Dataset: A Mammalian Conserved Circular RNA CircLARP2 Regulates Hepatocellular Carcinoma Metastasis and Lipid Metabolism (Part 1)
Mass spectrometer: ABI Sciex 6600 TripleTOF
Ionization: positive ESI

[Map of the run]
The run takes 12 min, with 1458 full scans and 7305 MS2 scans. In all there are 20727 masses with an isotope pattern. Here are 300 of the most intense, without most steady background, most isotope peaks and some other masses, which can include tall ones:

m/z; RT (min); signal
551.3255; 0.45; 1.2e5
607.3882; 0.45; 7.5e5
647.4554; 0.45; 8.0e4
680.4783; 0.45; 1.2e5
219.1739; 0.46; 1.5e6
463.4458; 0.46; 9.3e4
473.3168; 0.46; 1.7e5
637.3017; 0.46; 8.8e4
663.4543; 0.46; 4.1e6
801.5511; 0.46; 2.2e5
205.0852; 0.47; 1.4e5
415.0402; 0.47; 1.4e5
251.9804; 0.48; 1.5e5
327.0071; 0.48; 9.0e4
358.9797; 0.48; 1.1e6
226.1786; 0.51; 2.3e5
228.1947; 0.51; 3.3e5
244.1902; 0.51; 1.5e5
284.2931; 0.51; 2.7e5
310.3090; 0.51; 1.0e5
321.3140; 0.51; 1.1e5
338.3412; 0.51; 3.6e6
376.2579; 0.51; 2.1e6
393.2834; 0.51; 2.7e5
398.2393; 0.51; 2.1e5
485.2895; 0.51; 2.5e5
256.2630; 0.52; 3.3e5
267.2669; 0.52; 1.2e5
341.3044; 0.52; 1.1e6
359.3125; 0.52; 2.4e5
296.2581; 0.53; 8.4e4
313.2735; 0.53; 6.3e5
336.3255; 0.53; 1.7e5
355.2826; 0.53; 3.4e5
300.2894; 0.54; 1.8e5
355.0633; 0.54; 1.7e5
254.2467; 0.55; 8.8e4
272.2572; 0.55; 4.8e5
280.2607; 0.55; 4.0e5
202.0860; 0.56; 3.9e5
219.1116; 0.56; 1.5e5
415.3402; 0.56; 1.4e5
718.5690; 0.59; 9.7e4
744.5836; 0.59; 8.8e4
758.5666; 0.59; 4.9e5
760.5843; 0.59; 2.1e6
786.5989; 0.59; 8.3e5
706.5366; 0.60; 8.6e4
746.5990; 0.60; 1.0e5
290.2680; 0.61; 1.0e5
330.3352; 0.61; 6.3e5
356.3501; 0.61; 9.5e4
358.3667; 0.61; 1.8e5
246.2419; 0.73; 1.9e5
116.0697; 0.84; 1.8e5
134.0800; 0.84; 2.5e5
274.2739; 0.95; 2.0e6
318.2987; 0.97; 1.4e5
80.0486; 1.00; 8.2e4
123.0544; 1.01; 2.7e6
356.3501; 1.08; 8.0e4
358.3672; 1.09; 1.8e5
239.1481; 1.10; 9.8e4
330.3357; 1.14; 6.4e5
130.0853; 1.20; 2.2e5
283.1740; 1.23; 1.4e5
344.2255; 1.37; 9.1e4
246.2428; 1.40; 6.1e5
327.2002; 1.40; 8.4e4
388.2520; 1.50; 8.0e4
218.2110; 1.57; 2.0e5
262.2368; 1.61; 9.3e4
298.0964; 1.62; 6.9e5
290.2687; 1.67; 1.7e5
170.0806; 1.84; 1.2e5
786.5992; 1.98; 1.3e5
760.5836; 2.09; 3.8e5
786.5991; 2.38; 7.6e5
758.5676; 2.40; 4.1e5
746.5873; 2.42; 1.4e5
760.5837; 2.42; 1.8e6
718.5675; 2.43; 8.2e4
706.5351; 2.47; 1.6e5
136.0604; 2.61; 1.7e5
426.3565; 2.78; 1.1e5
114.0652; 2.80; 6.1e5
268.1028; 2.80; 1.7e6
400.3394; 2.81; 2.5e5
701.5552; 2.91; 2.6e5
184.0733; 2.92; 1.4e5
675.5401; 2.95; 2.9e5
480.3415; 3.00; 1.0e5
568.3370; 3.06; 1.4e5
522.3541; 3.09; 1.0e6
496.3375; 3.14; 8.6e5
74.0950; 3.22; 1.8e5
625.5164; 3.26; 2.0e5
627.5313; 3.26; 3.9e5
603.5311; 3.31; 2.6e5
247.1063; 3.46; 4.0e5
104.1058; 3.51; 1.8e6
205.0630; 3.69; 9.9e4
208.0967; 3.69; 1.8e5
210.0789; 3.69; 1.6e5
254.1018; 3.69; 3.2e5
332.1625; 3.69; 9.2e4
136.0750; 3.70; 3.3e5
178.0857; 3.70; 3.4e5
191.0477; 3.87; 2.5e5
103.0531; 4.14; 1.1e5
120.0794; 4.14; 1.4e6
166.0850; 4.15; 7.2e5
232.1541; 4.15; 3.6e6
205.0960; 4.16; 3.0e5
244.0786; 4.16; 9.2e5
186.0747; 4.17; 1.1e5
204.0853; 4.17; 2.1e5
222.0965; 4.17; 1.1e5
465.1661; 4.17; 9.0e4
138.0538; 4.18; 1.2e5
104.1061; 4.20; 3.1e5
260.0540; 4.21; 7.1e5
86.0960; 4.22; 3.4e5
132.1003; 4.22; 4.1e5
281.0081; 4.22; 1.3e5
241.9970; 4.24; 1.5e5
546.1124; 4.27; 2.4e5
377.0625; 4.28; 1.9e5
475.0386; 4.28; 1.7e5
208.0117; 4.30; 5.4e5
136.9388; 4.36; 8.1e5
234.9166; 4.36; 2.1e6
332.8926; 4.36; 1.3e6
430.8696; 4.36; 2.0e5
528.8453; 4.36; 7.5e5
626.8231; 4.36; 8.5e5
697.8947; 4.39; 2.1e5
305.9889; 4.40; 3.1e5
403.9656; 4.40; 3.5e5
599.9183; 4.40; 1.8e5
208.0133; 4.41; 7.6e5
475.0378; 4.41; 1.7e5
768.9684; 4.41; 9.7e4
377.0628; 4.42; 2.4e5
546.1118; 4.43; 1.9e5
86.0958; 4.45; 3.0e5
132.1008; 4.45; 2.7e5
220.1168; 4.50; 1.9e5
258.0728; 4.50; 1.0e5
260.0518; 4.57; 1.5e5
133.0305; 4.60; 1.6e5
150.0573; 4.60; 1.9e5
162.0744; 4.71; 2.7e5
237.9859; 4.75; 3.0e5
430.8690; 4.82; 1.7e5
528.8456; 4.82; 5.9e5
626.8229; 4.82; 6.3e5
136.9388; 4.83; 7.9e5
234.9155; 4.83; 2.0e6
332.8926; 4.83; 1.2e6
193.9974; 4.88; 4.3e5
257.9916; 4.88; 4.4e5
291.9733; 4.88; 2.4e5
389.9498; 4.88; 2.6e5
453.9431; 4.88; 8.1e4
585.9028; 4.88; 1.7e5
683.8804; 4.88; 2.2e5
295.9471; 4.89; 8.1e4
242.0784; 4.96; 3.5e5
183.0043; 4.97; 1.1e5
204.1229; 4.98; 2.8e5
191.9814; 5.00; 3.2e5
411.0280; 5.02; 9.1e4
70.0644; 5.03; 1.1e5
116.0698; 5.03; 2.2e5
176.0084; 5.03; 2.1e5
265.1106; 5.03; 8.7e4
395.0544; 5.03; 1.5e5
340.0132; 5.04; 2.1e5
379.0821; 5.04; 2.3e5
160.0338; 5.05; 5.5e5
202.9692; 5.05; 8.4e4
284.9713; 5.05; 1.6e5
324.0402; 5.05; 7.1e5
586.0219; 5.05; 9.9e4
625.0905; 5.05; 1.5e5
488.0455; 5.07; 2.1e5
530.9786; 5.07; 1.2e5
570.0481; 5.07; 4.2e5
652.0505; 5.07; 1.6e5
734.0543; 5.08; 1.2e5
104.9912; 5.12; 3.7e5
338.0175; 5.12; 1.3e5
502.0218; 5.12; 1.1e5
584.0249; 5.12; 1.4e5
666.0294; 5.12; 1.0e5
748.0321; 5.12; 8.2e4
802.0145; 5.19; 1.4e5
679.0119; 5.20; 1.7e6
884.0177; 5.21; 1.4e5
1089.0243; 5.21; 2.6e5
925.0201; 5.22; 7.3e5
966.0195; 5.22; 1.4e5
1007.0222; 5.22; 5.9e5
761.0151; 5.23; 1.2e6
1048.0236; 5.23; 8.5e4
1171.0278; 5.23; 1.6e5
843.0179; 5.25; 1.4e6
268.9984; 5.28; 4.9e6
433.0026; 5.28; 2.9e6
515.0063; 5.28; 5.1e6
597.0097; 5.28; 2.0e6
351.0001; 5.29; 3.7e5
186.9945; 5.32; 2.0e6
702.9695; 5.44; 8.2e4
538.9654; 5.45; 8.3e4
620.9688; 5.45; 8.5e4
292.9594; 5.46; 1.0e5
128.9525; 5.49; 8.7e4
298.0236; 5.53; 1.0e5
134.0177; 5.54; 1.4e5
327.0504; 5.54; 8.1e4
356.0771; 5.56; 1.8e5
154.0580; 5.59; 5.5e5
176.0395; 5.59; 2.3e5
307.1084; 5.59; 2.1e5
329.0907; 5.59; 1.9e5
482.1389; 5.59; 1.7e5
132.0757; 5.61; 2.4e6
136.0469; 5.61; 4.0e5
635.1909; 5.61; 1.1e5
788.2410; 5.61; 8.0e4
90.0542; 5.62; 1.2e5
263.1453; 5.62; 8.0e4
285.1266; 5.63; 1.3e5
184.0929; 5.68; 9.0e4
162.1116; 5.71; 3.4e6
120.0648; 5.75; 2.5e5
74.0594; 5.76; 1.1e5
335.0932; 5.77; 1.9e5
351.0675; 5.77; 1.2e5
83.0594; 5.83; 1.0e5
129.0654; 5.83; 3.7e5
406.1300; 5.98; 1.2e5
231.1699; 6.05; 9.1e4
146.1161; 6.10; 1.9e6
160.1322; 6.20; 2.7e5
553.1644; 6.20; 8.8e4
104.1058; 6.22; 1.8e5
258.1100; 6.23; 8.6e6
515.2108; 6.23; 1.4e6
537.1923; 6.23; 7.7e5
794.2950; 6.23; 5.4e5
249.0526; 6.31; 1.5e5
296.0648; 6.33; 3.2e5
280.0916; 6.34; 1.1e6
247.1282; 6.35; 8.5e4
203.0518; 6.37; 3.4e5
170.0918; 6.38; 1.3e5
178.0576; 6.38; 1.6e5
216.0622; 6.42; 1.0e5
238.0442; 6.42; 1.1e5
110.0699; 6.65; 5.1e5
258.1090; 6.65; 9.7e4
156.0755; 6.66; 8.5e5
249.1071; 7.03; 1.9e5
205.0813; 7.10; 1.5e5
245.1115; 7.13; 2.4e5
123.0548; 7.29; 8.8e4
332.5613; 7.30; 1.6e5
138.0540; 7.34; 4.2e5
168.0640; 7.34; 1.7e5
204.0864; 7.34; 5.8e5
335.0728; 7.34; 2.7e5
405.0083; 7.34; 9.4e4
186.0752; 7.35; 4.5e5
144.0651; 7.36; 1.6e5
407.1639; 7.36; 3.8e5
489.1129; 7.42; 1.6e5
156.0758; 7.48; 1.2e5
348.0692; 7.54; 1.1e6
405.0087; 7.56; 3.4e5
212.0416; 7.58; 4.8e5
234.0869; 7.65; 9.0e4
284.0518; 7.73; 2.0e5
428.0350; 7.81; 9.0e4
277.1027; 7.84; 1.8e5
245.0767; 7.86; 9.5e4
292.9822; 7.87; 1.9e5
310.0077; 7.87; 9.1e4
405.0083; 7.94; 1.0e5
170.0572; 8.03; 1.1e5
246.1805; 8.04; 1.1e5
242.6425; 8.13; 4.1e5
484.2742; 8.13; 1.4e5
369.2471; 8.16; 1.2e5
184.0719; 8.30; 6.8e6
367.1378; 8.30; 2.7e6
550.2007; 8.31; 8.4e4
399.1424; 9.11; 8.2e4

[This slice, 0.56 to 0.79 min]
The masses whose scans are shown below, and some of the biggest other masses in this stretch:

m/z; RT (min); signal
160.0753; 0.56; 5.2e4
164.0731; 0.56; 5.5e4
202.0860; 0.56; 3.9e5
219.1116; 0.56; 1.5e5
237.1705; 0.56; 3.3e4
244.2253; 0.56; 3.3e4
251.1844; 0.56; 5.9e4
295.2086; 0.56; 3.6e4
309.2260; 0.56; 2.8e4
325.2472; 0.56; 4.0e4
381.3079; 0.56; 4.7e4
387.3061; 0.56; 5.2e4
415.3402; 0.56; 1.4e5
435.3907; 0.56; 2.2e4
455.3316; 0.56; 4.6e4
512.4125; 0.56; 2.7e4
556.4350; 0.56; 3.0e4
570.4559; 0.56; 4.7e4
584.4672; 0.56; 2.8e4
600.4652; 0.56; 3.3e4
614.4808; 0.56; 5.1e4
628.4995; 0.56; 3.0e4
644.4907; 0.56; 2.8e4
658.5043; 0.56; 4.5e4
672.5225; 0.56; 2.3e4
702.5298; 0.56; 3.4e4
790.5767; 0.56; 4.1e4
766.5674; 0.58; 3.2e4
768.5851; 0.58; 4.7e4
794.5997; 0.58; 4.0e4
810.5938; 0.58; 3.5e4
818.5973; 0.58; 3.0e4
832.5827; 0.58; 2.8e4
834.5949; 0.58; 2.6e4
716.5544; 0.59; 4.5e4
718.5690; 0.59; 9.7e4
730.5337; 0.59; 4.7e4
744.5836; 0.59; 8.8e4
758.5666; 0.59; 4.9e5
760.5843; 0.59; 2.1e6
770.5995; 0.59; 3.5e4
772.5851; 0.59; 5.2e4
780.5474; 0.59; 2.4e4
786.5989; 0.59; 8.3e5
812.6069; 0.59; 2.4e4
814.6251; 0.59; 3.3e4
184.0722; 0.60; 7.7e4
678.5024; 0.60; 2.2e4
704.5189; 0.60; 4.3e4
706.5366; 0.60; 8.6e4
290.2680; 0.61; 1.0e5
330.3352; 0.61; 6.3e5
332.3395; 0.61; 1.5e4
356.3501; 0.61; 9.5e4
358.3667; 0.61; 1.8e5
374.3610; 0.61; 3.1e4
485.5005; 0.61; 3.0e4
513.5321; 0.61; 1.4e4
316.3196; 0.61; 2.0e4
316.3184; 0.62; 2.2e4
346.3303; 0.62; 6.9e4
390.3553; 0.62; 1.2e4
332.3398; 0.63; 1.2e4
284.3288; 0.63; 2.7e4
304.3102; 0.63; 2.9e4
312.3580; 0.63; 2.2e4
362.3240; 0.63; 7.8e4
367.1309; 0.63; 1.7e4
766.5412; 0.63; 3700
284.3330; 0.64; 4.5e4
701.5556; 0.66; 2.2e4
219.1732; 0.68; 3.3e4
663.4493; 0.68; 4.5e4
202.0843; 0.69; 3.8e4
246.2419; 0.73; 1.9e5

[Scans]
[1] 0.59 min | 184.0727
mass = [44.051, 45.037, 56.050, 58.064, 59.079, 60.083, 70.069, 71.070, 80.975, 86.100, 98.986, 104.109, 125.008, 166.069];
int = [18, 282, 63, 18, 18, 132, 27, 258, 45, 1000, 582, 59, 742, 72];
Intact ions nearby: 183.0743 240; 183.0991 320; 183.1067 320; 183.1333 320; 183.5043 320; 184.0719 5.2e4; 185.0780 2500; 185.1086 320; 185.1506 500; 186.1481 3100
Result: The ion is C5H15NO4P+. Possibly formed in the source. Some main peaks are unassigned, so the spectrum may be mixed.

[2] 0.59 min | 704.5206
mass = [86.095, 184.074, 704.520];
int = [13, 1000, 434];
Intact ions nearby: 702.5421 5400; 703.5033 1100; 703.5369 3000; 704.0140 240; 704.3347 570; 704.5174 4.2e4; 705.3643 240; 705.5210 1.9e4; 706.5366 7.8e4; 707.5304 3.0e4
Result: Likely formula C38H74NO8P ([M+H]+, ion C38H75NO8P+). (p = 0.84) Likely class: Glycerophospholipids.

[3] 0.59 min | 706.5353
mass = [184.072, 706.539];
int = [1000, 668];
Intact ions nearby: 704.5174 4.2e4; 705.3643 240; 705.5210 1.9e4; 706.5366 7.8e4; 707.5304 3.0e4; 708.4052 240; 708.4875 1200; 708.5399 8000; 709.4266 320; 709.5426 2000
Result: Probably PC 30:0, C38H76NO8P, as [M+H]+. This scan alone may not settle the call. (p = 0.84).
Peak assignments: 706.539: C38H77NO8P+ precursor; 184.072: C5H15NO4P+

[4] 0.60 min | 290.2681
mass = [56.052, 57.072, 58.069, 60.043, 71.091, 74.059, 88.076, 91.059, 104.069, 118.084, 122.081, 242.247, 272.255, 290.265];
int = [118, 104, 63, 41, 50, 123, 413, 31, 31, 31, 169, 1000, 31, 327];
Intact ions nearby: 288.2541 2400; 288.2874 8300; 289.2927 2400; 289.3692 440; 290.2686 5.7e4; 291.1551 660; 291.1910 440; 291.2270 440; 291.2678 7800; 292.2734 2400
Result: [M+H]+ of C16H35NO3; a weak lead is N,N-bis(2-hydroxyethyl)dodecan-1-amine oxide, CCCCCCCCCCCC[N+]([O-])(CCO)CCO or something close to it. (p = 0.57). Likely class: Organonitrogen compounds. This scan alone may not settle the call.
Peak assignments: 290.265: C16H36NO3+ precursor; 242.247: C15H32NO+; 122.081: C4H12NO3+; 88.076: C4H10NO+; 74.059: C3H8NO+

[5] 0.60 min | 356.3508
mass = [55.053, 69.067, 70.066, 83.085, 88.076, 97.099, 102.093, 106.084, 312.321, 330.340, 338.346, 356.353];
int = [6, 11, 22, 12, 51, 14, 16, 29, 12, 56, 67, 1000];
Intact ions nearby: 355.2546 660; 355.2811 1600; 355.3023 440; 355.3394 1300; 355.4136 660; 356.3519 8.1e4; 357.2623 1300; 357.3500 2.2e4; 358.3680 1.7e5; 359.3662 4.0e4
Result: Ion formula probably C22H46NO2+. Another ion of the same compound would help confirm this.

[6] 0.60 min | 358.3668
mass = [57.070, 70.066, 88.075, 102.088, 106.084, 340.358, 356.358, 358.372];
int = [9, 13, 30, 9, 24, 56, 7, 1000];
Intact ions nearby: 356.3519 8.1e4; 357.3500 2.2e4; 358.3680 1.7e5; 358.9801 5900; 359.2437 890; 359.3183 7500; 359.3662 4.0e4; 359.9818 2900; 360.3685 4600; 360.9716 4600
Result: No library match. No formula scored well. Losses from the precursor: H2O to 340.358. Low-mass fragments fit 88.075 C4H10NO+, 70.066 C4H8N+, 57.070 C4H9+.

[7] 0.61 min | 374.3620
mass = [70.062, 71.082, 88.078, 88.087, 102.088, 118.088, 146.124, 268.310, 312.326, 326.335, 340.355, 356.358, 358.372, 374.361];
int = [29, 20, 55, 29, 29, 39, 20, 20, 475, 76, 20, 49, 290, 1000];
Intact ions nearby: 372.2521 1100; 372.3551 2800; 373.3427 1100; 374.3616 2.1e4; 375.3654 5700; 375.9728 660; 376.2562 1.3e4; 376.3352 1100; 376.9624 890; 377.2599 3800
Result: The ion is C22H48NO3+. Another ion of the same compound would help confirm this. (p = 0.98).
Peak assignments: 374.361: C22H48NO3+ precursor; 312.326: C20H42NO+

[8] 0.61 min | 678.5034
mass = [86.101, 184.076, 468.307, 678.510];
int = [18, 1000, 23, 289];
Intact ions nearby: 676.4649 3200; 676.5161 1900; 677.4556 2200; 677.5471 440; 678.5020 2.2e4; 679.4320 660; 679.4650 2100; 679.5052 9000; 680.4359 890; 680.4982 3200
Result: Likely formula C36H72NO8P ([M+H]+, ion C36H73NO8P+). (p = 0.81). Likely class: Glycerophospholipids.
Peak assignments: 678.510: C36H73NO8P+ precursor; 184.076: C12H10NO+

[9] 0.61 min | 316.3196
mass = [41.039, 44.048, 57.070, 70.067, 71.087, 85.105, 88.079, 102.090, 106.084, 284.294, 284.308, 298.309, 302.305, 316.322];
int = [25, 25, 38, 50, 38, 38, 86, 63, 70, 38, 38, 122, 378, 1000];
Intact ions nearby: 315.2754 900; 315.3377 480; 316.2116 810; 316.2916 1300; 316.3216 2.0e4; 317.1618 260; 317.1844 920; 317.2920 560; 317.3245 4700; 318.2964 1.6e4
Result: The ion is C19H42NO2+. (p = 0.95).
Peak assignments: 316.322: C19H42NO2+ precursor; 302.305: C18H40NO2+; 298.309: C19H40NO+; 284.294: C18H38NO+; 57.070: C4H9+; 41.039: C3H5+

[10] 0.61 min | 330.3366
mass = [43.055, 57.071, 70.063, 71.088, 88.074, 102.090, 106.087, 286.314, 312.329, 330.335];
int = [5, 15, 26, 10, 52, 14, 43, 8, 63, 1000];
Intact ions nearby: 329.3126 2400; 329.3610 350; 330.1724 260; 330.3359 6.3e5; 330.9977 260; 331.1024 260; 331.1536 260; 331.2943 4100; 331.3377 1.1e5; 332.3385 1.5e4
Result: Ion formula probably C20H44NO2+. This spectrum alone may not be enough to confirm it.

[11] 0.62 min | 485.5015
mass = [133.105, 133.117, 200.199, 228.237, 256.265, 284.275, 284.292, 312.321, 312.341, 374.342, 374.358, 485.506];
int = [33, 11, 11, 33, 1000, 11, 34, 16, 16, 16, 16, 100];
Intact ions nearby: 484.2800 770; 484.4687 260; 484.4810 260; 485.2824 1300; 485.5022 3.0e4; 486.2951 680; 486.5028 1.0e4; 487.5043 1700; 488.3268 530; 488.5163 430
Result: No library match. Ranked ion formulas (unconfirmed): C30H65N2O2+, score 0.49.

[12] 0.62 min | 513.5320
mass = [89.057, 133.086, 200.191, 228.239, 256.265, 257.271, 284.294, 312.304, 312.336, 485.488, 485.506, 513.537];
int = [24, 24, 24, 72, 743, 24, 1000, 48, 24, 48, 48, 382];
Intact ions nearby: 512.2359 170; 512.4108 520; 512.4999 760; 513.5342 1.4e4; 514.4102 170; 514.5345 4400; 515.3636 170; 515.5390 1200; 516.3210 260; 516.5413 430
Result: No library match. Ranked ion formulas (unconfirmed): C32H69N2O2+, score 0.18.

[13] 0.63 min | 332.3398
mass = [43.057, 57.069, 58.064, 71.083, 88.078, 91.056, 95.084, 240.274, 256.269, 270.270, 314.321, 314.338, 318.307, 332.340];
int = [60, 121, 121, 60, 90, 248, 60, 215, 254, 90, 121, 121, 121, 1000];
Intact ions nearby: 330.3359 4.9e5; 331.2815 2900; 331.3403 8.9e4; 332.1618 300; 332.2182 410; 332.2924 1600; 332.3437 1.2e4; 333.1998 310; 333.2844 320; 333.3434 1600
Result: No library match. No formula scored well. Low-mass fragments fit 58.064 C3H8N+, 57.069 C4H9+.

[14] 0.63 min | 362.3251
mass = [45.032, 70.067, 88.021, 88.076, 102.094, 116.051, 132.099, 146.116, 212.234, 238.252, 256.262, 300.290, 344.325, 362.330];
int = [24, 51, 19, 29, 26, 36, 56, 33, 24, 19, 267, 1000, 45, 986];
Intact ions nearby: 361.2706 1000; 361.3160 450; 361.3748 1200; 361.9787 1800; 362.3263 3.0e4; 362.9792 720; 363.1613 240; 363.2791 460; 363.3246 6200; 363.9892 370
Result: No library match. Ranked ion formulas (unconfirmed): C20H44NO4+, score 0.56. Assuming C20H44NO4+: fragments: 300.290 C18H38NO2+, 256.262 C16H34NO+.

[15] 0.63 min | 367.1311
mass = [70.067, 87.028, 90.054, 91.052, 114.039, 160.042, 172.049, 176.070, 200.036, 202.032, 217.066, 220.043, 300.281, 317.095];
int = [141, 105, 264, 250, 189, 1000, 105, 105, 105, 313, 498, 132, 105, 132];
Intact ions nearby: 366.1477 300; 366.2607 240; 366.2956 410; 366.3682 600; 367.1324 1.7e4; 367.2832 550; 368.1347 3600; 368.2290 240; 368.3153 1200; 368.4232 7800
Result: [M+H]+ of C17H22N2O5S; a weak lead is COC(=O)C(NC(=O)Cc1ccccc1)C1NC(C(=O)O)C(C)(C)S1 or something close to it. (p = 0.50).
Peak assignments: 317.095: C16H17N2O3S+; 220.043: C11H10NO2S+; 202.032: C11H8NOS+; 176.070: C10H10NO2+; 160.042: C6H10NO2S+; 90.054: C3H8NO2+
Possible structures for C17H22N2O5S [M+H]+ (probability): COC(=O)C(NC(=O)Cc1ccccc1)C1NC(C(=O)O)C(C)(C)S1 (0.28); none of these (0.72)

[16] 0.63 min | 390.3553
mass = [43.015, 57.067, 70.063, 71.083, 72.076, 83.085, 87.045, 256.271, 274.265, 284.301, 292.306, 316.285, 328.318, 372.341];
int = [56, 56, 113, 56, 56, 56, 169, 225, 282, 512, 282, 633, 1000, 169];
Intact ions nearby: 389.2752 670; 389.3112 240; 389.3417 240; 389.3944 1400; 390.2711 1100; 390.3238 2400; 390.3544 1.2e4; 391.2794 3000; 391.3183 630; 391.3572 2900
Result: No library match. No formula scored well. Low-mass fragments fit 87.045 C4H7O2+, 83.085 C6H11+.

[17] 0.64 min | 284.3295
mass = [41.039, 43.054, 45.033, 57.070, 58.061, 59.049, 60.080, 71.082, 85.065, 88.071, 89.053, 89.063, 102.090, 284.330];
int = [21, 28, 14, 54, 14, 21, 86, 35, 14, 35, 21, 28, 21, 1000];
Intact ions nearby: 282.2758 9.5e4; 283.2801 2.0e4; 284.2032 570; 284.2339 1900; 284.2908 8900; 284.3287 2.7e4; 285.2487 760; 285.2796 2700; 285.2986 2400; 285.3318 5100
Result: Ion formula probably C19H42N+.

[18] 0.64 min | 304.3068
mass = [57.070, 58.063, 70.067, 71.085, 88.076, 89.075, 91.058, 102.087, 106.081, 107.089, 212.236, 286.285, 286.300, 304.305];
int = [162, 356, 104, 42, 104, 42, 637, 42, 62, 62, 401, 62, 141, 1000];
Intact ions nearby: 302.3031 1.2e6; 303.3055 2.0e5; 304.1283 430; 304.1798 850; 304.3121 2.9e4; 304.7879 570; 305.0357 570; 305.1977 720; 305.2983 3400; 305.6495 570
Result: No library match. No formula scored well. Low-mass fragments fit 88.076 C4H10NO+, 71.085 C5H11+, 57.070 C4H9+.

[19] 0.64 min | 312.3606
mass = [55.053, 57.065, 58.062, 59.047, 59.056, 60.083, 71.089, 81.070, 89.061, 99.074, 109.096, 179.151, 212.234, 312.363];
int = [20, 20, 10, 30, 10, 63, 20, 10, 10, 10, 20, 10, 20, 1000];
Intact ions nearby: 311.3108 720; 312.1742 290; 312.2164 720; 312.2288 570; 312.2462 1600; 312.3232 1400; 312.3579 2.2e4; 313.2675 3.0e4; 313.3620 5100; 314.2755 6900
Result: Ion formula probably C21H46N+.

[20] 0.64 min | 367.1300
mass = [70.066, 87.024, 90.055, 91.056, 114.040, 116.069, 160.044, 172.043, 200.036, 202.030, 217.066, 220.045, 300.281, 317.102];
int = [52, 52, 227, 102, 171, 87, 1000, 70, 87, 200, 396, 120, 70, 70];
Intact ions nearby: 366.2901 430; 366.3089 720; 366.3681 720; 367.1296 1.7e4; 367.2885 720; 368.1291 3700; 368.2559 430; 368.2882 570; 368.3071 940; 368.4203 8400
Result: [M+H]+ of C17H22N2O5S; a weak lead is COC(=O)C(NC(=O)Cc1ccccc1)C1NC(C(=O)O)C(C)(C)S1 or something close to it. (p = 0.51).
Peak assignments: 172.043: C7H10NO2S+; 160.044: C6H10NO2S+; 116.069: C5H10NO2+; 90.055: C3H8NO2+; 70.066: C4H8N+
Possible structures for C17H22N2O5S [M+H]+ (probability): COC(=O)C(NC(=O)Cc1ccccc1)C1NC(C(=O)O)C(C)(C)S1 (0.29); none of these (0.71)

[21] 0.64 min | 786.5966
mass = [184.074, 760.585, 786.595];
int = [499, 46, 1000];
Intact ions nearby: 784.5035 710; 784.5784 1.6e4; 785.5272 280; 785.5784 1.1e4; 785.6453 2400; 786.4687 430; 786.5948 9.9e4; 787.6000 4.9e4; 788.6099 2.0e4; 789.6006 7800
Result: The ion is C44H85NO8P+. (p = 0.98). Likely class: Glycerophospholipids. This scan alone may not settle the call.
Peak assignments: 786.595: C44H85NO8P+ precursor; 760.585: C42H83NO8P+

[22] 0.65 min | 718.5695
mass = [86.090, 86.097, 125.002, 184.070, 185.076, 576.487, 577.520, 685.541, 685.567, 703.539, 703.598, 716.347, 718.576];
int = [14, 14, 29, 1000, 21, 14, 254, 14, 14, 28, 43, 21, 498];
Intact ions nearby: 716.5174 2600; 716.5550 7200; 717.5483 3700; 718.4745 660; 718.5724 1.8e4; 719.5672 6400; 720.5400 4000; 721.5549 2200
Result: The ion is C40H81NO7P+. This scan alone may not settle the call.

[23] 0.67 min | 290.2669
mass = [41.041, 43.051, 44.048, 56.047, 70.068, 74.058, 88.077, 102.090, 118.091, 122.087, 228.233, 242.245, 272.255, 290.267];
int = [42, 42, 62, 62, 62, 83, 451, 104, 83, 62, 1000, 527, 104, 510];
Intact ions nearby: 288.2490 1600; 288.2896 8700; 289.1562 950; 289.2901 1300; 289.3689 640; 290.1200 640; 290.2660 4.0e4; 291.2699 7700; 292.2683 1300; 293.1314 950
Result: The ion is C16H36NO3+. This scan alone may not settle the call.

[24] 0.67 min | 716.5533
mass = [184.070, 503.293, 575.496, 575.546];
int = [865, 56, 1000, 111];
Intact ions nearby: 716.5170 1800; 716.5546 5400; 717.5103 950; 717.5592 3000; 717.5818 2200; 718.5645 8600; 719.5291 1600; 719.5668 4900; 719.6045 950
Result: Ion formula probably C40H79NO7P+. This scan alone may not settle the call. (p = 0.79)

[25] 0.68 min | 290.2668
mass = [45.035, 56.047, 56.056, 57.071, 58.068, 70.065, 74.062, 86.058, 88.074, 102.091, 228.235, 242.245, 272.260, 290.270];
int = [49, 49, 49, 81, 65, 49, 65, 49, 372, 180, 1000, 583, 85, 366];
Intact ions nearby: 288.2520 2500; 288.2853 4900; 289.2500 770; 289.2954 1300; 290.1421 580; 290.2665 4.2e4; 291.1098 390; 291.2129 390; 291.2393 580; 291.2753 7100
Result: The ion is C16H36NO3+. This scan alone may not settle the call. Some main peaks are unassigned, so the spectrum may be mixed.

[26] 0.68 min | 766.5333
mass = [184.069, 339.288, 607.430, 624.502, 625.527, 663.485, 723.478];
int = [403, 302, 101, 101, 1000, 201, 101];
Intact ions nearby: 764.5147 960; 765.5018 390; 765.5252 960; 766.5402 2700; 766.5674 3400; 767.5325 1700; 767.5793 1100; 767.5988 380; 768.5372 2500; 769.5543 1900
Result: The ion is C43H77NO8P+. (p = 1.00). Likely class: Glycerophospholipids.
Peak assignments: 625.527: C38H74O4P+; 607.430: C32H64O8P+; 339.288: C21H39O3+

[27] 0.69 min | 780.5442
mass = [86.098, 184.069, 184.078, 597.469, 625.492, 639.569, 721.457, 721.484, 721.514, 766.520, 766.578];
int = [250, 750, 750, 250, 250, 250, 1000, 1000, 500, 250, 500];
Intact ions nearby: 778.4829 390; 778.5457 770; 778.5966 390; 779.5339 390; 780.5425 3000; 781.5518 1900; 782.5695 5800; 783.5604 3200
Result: Ion formula probably C44H79NO8P+. This scan alone may not settle the call.

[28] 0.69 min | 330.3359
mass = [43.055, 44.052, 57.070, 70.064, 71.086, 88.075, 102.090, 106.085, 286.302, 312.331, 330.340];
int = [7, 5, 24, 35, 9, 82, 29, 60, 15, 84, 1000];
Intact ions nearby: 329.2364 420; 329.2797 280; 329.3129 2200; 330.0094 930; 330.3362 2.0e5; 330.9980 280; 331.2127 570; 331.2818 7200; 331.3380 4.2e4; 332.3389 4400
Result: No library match. No formula scored well. Low-mass fragments fit 106.085 C4H12NO2+, 88.075 C4H10NO+, 71.086 C5H11+, 70.064 C4H8N+, 57.070 C4H9+, 43.055 C3H7+.

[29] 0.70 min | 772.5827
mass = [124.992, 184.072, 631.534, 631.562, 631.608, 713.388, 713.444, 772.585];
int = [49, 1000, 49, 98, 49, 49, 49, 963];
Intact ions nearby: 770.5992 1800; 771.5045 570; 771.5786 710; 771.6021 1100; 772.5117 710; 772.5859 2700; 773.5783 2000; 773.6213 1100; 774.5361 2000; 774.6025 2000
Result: Ion formula probably C43H83NO8P+. (p = 0.86). Likely class: Glycerophospholipids.
Peak assignments: 772.585: C43H83NO8P+ precursor; 631.562: C41H75O4+; 631.534: C40H71O5+; 184.072: C5H15NO4P+

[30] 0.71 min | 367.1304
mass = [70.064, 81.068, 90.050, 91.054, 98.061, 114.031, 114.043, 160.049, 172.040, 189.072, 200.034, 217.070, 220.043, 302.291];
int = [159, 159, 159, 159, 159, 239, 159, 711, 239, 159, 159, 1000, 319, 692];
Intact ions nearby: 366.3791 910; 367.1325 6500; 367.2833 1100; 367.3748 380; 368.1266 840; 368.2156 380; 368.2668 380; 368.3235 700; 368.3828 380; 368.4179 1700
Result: Ion formula probably C17H23N2O5S+. This scan alone may not settle the call.

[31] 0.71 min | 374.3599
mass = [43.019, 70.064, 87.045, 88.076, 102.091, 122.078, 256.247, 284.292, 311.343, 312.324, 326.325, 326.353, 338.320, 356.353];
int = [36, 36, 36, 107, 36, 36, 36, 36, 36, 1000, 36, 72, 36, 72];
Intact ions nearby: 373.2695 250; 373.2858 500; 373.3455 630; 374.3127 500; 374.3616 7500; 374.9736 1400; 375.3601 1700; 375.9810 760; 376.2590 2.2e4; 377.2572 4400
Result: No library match. Ranked ion formulas (unconfirmed): C22H48NO3+, score 0.84. The first would be C22H47NO3 as [M+H]+. Assuming C22H48NO3+: fragment formulas: 356.353 C22H46NO2+, 312.324 C20H42NO+, 88.076 C4H10NO+.

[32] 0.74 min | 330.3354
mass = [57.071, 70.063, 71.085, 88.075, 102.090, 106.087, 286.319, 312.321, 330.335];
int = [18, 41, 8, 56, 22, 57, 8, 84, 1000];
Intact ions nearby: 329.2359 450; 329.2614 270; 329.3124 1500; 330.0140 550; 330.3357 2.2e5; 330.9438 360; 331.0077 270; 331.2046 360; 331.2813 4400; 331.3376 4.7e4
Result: Ion formula probably C20H44NO2+. This spectrum alone may not be enough to confirm it.

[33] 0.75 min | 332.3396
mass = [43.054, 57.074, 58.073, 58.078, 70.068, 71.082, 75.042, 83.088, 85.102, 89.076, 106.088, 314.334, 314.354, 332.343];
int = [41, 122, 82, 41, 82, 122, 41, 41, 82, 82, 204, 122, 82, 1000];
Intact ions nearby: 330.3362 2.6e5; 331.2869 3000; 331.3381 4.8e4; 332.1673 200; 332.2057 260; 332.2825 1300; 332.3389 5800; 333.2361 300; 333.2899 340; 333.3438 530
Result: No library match. No formula scored well. Low-mass fragments fit 85.102 C6H13+, 43.054 C3H7+.

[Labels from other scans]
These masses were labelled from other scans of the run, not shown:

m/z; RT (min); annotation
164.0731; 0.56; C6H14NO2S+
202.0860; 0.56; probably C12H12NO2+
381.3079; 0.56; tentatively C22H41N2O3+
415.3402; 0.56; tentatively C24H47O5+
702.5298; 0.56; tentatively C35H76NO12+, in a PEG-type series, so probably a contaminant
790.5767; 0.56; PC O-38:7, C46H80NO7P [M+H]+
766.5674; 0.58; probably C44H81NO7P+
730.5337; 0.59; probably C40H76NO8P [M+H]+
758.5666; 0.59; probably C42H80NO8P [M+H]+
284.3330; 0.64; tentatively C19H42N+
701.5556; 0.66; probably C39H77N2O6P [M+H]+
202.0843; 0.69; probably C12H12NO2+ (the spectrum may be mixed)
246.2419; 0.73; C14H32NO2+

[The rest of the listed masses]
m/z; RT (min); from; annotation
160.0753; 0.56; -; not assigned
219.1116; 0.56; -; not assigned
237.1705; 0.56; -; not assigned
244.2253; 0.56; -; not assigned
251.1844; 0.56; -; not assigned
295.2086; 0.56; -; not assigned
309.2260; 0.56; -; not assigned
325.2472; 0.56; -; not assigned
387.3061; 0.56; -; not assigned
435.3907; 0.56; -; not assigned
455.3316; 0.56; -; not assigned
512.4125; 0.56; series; likely an ethoxylated polymer, in a series 44.026 Da apart in neutral mass
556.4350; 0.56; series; likely an ethoxylated polymer, in a series 44.026 Da apart in neutral mass
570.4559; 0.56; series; likely an ethoxylated polymer, in a series 44.026 Da apart in neutral mass
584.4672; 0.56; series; likely an ethoxylated polymer, in a series 44.026 Da apart in neutral mass
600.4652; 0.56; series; likely an ethoxylated polymer, in a series 44.026 Da apart in neutral mass
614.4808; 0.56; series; likely an ethoxylated polymer, in a series 44.026 Da apart in neutral mass
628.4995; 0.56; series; likely an ethoxylated polymer, in a series 44.026 Da apart in neutral mass
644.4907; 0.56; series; likely an ethoxylated polymer, in a series 44.026 Da apart in neutral mass
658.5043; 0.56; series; likely an ethoxylated polymer, in a series 44.026 Da apart in neutral mass
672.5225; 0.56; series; likely an ethoxylated polymer, in a series 44.026 Da apart in neutral mass
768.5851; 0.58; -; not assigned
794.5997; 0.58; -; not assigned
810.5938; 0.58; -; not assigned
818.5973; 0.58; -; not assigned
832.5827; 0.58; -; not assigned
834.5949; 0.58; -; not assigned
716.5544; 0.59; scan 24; tentatively C40H79NO7P+
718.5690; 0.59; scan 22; probably C40H81NO7P+
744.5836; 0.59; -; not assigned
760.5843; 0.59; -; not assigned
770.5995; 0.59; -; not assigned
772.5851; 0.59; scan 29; tentatively C43H83NO8P+
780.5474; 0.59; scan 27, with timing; tentatively C44H79NO8P+, though it may just be [M+Na]+ of the molecule that gives 758.5666 (C42H80NO8P)
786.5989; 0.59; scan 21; probably C44H85NO8P+
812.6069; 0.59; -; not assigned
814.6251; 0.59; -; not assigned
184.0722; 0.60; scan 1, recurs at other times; probably C5H15NO4P+ (the spectrum may be mixed) (perhaps background, or a peak's tail)
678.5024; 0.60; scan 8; probably C36H72NO8P [M+H]+
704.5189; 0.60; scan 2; probably C38H74NO8P [M+H]+
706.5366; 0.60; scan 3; likely PC 30:0, C38H76NO8P [M+H]+
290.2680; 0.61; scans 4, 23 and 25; tentatively N,N-bis(2-hydroxyethyl)dodecan-1-amine oxide or an isomer, C16H35NO3 [M+H]+, usually a lab contaminant
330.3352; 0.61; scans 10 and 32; tentatively C20H44NO2+
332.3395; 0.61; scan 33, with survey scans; probably an isotope peak of 330.3352
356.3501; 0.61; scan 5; tentatively C22H46NO2+
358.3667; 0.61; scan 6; not assigned
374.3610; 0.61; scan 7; probably C22H48NO3+
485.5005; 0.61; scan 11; not assigned
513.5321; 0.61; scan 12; not assigned
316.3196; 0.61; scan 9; C19H42NO2+
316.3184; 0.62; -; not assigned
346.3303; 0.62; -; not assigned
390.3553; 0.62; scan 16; not assigned
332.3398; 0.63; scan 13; not assigned
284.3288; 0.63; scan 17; tentatively C19H42N+
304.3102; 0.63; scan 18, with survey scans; probably an isotope peak of 302.3044
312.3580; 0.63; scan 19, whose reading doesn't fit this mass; not assigned
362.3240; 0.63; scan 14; not assigned
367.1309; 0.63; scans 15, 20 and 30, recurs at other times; tentatively COC(=O)C(NC(=O)Cc1ccccc1)C1NC(C(=O)O)C(C)(C)S1 or an isomer, C17H22N2O5S [M+H]+ (perhaps background, or a peak's tail)
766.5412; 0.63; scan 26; C43H77NO8P+
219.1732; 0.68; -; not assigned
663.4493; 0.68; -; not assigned